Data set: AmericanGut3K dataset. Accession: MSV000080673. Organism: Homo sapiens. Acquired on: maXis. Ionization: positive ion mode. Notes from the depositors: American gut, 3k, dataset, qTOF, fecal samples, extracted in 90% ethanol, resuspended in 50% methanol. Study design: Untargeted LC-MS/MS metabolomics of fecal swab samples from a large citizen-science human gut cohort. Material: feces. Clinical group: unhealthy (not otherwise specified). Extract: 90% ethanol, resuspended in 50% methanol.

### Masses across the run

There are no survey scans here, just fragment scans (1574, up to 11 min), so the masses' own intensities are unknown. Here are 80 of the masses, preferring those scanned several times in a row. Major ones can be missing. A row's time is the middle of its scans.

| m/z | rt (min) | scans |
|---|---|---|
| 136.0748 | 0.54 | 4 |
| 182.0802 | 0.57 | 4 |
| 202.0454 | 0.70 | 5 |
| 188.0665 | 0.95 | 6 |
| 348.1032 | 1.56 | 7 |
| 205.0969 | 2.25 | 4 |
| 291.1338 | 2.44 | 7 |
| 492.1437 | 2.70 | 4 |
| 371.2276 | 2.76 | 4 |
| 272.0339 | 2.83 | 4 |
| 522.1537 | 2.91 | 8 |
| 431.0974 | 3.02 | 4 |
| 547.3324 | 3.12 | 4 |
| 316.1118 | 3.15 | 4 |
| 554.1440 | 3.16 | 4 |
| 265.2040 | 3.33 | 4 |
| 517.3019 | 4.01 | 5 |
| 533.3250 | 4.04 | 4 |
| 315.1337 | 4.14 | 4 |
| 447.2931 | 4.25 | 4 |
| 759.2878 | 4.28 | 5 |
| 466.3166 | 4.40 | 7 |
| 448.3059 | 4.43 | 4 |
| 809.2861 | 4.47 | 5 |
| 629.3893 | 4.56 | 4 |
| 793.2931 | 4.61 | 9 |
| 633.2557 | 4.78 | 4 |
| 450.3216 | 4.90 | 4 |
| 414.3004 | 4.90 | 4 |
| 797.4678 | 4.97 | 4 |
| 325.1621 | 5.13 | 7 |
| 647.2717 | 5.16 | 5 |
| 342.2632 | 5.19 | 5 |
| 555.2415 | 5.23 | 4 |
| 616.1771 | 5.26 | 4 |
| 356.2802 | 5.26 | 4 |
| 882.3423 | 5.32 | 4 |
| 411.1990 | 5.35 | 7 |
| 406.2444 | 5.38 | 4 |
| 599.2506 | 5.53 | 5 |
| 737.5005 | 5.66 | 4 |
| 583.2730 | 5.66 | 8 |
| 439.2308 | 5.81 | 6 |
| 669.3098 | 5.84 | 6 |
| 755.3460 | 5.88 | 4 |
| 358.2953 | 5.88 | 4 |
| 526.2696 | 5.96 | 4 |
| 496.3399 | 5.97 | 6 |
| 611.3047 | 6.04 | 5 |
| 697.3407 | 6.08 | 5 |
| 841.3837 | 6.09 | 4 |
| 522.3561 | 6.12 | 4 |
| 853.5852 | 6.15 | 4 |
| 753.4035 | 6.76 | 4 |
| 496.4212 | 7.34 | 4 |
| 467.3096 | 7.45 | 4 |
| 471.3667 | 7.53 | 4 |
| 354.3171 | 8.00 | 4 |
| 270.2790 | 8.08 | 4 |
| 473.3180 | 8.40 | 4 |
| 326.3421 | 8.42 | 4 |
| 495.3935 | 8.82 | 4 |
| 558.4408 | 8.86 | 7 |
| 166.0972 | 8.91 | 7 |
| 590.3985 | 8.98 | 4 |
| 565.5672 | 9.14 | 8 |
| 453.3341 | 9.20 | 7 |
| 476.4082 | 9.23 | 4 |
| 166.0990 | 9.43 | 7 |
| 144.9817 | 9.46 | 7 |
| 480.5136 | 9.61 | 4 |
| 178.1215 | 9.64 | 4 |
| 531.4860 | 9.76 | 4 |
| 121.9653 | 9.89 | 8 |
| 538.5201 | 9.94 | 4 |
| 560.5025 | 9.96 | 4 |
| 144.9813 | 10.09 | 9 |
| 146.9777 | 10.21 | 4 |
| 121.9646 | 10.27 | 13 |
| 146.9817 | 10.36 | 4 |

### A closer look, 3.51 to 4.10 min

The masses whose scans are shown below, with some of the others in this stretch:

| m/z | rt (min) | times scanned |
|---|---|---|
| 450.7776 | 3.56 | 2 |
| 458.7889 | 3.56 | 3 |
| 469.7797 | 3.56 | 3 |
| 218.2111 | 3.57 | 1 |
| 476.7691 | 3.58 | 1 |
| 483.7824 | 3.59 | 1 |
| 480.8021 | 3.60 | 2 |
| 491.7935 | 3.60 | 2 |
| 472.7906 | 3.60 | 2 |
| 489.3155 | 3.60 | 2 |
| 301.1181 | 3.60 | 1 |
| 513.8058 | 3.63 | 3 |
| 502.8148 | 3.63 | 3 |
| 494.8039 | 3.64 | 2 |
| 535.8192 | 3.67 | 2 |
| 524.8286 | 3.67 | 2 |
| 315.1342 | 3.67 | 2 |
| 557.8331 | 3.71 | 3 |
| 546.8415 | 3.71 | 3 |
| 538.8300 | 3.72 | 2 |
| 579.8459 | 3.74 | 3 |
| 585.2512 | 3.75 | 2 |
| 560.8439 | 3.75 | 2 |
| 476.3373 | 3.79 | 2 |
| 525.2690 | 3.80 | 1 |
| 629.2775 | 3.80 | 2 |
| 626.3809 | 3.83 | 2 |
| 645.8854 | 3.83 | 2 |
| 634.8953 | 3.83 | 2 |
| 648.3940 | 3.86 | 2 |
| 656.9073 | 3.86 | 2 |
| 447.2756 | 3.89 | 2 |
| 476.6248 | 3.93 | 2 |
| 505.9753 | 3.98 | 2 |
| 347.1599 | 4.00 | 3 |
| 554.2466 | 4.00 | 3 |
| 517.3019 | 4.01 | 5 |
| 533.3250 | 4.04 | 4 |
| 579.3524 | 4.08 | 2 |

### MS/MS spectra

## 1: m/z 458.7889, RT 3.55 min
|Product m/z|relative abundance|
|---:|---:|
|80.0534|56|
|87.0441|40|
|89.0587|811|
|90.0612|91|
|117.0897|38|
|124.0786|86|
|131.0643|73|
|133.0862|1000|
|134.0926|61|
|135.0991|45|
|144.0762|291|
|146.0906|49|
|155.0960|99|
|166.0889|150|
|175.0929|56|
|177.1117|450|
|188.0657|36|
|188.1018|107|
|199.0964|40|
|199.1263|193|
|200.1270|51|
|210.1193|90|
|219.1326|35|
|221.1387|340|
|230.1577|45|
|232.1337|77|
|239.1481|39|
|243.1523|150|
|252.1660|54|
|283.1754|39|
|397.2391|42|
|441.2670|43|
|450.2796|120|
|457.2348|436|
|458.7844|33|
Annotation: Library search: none. No confident formula. Low-mass fragments fit 144.0762 C5H10N3O2+, 133.0862 C6H13O3+.

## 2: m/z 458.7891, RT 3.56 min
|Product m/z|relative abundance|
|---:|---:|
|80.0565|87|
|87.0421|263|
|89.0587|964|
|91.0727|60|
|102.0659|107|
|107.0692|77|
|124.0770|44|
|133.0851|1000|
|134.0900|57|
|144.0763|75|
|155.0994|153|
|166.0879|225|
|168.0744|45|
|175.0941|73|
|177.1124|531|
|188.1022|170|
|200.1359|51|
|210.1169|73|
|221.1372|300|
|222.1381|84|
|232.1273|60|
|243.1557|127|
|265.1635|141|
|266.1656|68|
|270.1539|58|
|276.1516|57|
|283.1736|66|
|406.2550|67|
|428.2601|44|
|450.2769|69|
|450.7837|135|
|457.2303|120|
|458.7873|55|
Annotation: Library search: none. No confident formula. Low-mass fragments fit 144.0763 C5H10N3O2+, 133.0851 C6H13O3+, 102.0659 C3H8N3O+.

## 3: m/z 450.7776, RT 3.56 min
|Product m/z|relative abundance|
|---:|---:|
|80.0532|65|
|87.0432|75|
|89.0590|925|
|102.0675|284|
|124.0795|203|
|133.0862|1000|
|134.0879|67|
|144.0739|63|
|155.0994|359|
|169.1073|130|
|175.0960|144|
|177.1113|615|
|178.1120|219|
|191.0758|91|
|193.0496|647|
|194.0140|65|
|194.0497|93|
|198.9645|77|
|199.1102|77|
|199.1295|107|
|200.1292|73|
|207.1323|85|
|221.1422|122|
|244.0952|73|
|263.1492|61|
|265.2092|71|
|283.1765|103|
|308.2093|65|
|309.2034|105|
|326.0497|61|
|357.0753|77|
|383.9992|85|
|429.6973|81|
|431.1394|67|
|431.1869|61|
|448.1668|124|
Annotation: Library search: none. No confident formula. Low-mass fragments fit 89.0590 C4H9O2+.

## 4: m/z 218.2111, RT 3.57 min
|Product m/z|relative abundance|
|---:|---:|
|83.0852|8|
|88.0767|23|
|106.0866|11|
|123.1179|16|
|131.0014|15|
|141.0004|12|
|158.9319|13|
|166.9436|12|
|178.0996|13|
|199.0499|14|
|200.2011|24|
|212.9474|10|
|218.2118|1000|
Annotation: Ion formula C12H28NO2+; adduct and structure open.

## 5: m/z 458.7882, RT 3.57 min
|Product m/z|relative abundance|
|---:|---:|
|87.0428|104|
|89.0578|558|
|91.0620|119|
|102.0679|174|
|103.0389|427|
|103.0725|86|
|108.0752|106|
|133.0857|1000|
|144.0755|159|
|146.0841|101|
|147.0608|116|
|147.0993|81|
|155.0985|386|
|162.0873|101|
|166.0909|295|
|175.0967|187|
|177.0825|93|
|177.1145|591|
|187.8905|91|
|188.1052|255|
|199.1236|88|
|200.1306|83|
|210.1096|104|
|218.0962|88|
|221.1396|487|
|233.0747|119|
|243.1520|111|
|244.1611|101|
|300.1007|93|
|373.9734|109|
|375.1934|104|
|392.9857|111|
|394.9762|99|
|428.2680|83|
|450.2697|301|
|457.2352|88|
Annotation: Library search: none. No confident formula. Low-mass fragments fit 133.0857 C6H13O3+, 103.0389 C4H7O3+.

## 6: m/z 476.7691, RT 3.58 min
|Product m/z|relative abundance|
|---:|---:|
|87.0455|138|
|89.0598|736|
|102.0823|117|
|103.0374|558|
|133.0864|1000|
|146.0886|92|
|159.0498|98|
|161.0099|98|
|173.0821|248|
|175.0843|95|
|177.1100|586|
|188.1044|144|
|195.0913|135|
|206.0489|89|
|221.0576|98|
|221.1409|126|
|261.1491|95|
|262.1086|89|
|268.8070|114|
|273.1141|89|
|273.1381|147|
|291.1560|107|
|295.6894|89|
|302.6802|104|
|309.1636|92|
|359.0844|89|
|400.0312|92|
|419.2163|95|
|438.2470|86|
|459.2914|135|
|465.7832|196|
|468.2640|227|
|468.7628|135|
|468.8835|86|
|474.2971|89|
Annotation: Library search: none. No confident formula. Low-mass fragments fit 173.0821 C9H9N4+, 89.0598 C4H9O2+.

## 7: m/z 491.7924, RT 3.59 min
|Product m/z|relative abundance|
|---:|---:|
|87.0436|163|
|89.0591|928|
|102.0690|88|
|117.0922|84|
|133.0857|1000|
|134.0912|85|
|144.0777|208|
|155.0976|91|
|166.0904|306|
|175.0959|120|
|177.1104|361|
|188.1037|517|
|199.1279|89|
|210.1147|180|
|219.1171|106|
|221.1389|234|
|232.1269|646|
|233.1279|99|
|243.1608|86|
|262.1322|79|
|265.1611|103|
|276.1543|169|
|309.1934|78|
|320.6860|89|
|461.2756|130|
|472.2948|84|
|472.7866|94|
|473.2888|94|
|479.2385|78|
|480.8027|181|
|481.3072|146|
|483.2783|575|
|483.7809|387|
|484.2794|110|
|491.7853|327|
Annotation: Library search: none. No confident formula. Low-mass fragments fit 133.0857 C6H13O3+, 89.0591 C4H9O2+, 87.0436 C4H7O2+.

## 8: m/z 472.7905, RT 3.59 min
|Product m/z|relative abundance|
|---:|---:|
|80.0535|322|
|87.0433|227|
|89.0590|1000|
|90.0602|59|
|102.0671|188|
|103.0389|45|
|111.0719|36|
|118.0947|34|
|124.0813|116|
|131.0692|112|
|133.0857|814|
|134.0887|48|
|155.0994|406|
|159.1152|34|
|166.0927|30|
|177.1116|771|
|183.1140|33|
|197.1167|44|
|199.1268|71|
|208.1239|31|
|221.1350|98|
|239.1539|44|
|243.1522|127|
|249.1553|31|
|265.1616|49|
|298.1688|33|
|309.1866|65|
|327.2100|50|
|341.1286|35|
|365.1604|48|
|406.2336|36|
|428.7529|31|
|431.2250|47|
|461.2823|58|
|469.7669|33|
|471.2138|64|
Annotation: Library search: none. No confident formula. Low-mass fragments fit 133.0857 C6H13O3+, 89.0590 C4H9O2+.

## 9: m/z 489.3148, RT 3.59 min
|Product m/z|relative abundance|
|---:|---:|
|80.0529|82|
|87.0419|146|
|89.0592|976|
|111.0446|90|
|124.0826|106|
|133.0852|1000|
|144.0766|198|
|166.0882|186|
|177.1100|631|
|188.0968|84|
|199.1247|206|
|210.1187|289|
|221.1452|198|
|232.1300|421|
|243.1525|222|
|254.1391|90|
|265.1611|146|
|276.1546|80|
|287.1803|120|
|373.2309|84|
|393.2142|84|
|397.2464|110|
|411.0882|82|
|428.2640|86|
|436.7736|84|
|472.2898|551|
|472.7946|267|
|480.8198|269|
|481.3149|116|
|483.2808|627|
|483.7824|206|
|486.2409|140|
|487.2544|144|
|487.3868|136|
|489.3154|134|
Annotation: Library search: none. No confident formula. Low-mass fragments fit 144.0766 C5H10N3O2+, 133.0852 C6H13O3+, 89.0592 C4H9O2+.

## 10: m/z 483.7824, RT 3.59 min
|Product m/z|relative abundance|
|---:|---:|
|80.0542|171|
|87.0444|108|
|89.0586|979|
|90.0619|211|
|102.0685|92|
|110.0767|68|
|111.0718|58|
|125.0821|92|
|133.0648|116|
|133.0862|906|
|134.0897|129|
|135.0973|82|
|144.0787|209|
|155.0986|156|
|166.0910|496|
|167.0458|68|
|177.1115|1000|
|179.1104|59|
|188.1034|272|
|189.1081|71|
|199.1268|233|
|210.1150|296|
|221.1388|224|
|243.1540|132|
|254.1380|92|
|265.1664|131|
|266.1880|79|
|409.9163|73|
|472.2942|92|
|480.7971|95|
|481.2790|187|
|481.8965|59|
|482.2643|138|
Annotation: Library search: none. No confident formula. Low-mass fragments fit 133.0862 C6H13O3+, 125.0821 C5H9N4+, 87.0444 C4H7O2+.

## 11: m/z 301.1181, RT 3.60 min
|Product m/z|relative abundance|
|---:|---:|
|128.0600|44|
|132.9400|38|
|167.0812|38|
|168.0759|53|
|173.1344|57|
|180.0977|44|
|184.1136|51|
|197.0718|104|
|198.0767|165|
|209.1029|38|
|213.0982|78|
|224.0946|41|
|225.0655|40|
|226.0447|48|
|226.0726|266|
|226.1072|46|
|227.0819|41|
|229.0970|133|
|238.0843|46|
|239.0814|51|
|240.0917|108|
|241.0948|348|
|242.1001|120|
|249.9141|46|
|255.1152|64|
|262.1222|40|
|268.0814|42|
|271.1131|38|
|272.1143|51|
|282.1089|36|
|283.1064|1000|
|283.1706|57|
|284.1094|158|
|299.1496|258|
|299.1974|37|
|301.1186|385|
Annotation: Ion C16H17N2O4+, likely [M+H]+ of C16H16N2O4; structure open. (p = 0.84).
Peak formulas, by exact mass:
301.1186 = C16H17N2O4+ precursor
283.1064 = C16H15N2O3+ loss of H2O
239.0814 = C14H11N2O2+ loss of C2H6O2
229.0970 = C13H13N2O2+ loss of C3H4O2
227.0819 = C13H11N2O2+ loss of C3H6O2
226.0726 = C13H10N2O2+•

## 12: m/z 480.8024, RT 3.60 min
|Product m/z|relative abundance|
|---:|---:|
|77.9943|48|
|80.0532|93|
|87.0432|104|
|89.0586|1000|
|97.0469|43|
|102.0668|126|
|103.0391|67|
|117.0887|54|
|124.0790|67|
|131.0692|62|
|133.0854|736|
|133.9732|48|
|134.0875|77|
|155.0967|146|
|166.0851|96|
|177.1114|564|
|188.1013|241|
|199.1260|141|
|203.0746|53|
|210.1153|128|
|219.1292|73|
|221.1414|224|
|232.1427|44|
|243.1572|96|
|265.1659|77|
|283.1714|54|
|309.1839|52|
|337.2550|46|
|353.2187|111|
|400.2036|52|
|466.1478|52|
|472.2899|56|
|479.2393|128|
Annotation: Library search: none. No confident formula. Low-mass fragments fit 133.0854 C6H13O3+, 103.0391 C4H7O3+.

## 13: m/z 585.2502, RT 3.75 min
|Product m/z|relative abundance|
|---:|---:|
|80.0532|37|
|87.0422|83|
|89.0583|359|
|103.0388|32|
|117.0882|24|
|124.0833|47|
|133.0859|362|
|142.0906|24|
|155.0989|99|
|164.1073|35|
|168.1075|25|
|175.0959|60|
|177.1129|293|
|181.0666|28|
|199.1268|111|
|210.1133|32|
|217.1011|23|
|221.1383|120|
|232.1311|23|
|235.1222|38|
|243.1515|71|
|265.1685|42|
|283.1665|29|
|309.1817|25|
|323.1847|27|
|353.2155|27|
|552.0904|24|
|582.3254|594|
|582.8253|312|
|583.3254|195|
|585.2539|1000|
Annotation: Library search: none. No confident formula. Low-mass fragments fit 133.0859 C6H13O3+, 103.0388 C4H7O3+.

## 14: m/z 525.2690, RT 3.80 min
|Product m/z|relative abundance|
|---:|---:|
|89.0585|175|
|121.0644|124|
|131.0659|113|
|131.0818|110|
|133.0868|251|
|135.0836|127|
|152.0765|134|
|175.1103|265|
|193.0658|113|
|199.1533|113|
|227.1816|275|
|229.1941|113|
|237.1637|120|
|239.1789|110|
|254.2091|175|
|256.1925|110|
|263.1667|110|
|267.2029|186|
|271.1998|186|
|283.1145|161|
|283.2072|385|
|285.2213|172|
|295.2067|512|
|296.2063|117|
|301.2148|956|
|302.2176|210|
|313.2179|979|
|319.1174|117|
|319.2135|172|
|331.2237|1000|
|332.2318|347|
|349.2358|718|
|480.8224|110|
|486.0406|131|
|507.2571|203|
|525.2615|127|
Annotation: Best ion formula, uncertain: C27H41O10+. A better scan would help confirm this.

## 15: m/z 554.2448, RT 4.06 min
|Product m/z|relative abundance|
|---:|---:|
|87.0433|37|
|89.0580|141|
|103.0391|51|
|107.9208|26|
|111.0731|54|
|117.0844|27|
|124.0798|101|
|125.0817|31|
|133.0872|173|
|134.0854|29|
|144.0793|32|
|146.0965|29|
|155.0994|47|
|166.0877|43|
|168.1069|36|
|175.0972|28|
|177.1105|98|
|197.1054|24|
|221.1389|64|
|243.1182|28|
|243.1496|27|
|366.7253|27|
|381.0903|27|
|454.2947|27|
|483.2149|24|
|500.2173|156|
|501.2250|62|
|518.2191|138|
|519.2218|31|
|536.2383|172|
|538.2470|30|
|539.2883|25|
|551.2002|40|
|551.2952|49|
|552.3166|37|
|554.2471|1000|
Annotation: Best ion formula, uncertain: C30H34F2N3O5+. A better scan would help confirm this.

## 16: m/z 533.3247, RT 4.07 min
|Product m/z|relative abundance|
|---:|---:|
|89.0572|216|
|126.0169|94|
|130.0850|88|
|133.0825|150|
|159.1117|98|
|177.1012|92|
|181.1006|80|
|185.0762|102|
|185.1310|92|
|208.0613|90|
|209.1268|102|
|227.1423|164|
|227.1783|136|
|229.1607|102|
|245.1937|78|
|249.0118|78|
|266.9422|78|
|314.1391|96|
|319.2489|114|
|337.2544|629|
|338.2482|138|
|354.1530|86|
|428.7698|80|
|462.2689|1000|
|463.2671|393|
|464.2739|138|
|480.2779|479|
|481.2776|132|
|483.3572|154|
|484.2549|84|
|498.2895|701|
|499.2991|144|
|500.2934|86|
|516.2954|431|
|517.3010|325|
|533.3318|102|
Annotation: Ion formula C26H49N2O7S+; adduct and structure open.

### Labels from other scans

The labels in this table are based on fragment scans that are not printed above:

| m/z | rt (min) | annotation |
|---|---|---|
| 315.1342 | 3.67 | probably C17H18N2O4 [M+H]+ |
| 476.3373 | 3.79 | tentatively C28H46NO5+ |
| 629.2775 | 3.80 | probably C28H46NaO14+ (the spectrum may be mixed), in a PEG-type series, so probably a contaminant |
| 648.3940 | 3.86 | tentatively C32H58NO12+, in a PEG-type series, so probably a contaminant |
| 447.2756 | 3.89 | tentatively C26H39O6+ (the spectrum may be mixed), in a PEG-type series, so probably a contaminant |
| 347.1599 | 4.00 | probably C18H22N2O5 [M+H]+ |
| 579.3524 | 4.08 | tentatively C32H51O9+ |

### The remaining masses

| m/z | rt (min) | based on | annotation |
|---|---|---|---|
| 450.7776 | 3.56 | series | likely an ethoxylated polymer, one of a series 44.026 Da apart in neutral mass |
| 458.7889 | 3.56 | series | likely an ethoxylated polymer, one of a series 44.026 Da apart in neutral mass |
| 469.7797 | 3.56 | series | likely an ethoxylated polymer, one of a series 44.026 Da apart in neutral mass |
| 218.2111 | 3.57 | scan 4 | probably C12H28NO2+ |
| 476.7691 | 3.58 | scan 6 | not assigned |
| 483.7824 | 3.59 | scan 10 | not assigned |
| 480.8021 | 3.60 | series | likely an ethoxylated polymer, one of a series 44.026 Da apart in neutral mass |
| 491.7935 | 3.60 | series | likely an ethoxylated polymer, one of a series 44.026 Da apart in neutral mass |
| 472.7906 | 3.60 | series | likely an ethoxylated polymer, one of a series 44.026 Da apart in neutral mass |
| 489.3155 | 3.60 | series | likely an ethoxylated polymer, one of a series 44.026 Da apart in neutral mass |
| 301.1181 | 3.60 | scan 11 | probably C16H16N2O4 [M+H]+ |
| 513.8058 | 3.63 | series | likely an ethoxylated polymer, one of a series 44.026 Da apart in neutral mass |
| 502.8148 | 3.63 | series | likely an ethoxylated polymer, one of a series 44.026 Da apart in neutral mass |
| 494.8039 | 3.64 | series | likely an ethoxylated polymer, one of a series 44.026 Da apart in neutral mass |
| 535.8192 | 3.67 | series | likely an ethoxylated polymer, one of a series 44.026 Da apart in neutral mass |
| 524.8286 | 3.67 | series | likely an ethoxylated polymer, one of a series 44.026 Da apart in neutral mass |
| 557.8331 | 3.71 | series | likely an ethoxylated polymer, one of a series 44.026 Da apart in neutral mass |
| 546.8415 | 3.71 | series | likely an ethoxylated polymer, one of a series 44.026 Da apart in neutral mass |
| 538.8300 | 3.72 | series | likely an ethoxylated polymer, one of a series 44.026 Da apart in neutral mass |
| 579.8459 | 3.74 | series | likely an ethoxylated polymer, one of a series 44.026 Da apart in neutral mass |
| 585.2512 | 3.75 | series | likely an ethoxylated polymer, one of a series 44.026 Da apart in neutral mass |
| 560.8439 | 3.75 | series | likely an ethoxylated polymer, one of a series 44.026 Da apart in neutral mass |
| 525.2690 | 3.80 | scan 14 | tentatively C27H41O10+ |
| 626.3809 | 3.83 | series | likely an ethoxylated polymer, one of a series 44.026 Da apart in neutral mass |
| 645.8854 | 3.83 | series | likely an ethoxylated polymer, one of a series 44.026 Da apart in neutral mass |
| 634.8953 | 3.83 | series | likely an ethoxylated polymer, one of a series 44.026 Da apart in neutral mass |
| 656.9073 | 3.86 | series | likely an ethoxylated polymer, one of a series 44.026 Da apart in neutral mass |
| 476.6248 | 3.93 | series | likely an ethoxylated polymer, one of a series 44.026 Da apart in neutral mass |
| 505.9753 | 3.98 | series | likely an ethoxylated polymer, one of a series 44.026 Da apart in neutral mass |
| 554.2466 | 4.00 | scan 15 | tentatively C30H34F2N3O5+ |
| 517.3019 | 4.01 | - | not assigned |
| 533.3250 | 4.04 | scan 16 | probably C26H49N2O7S+ |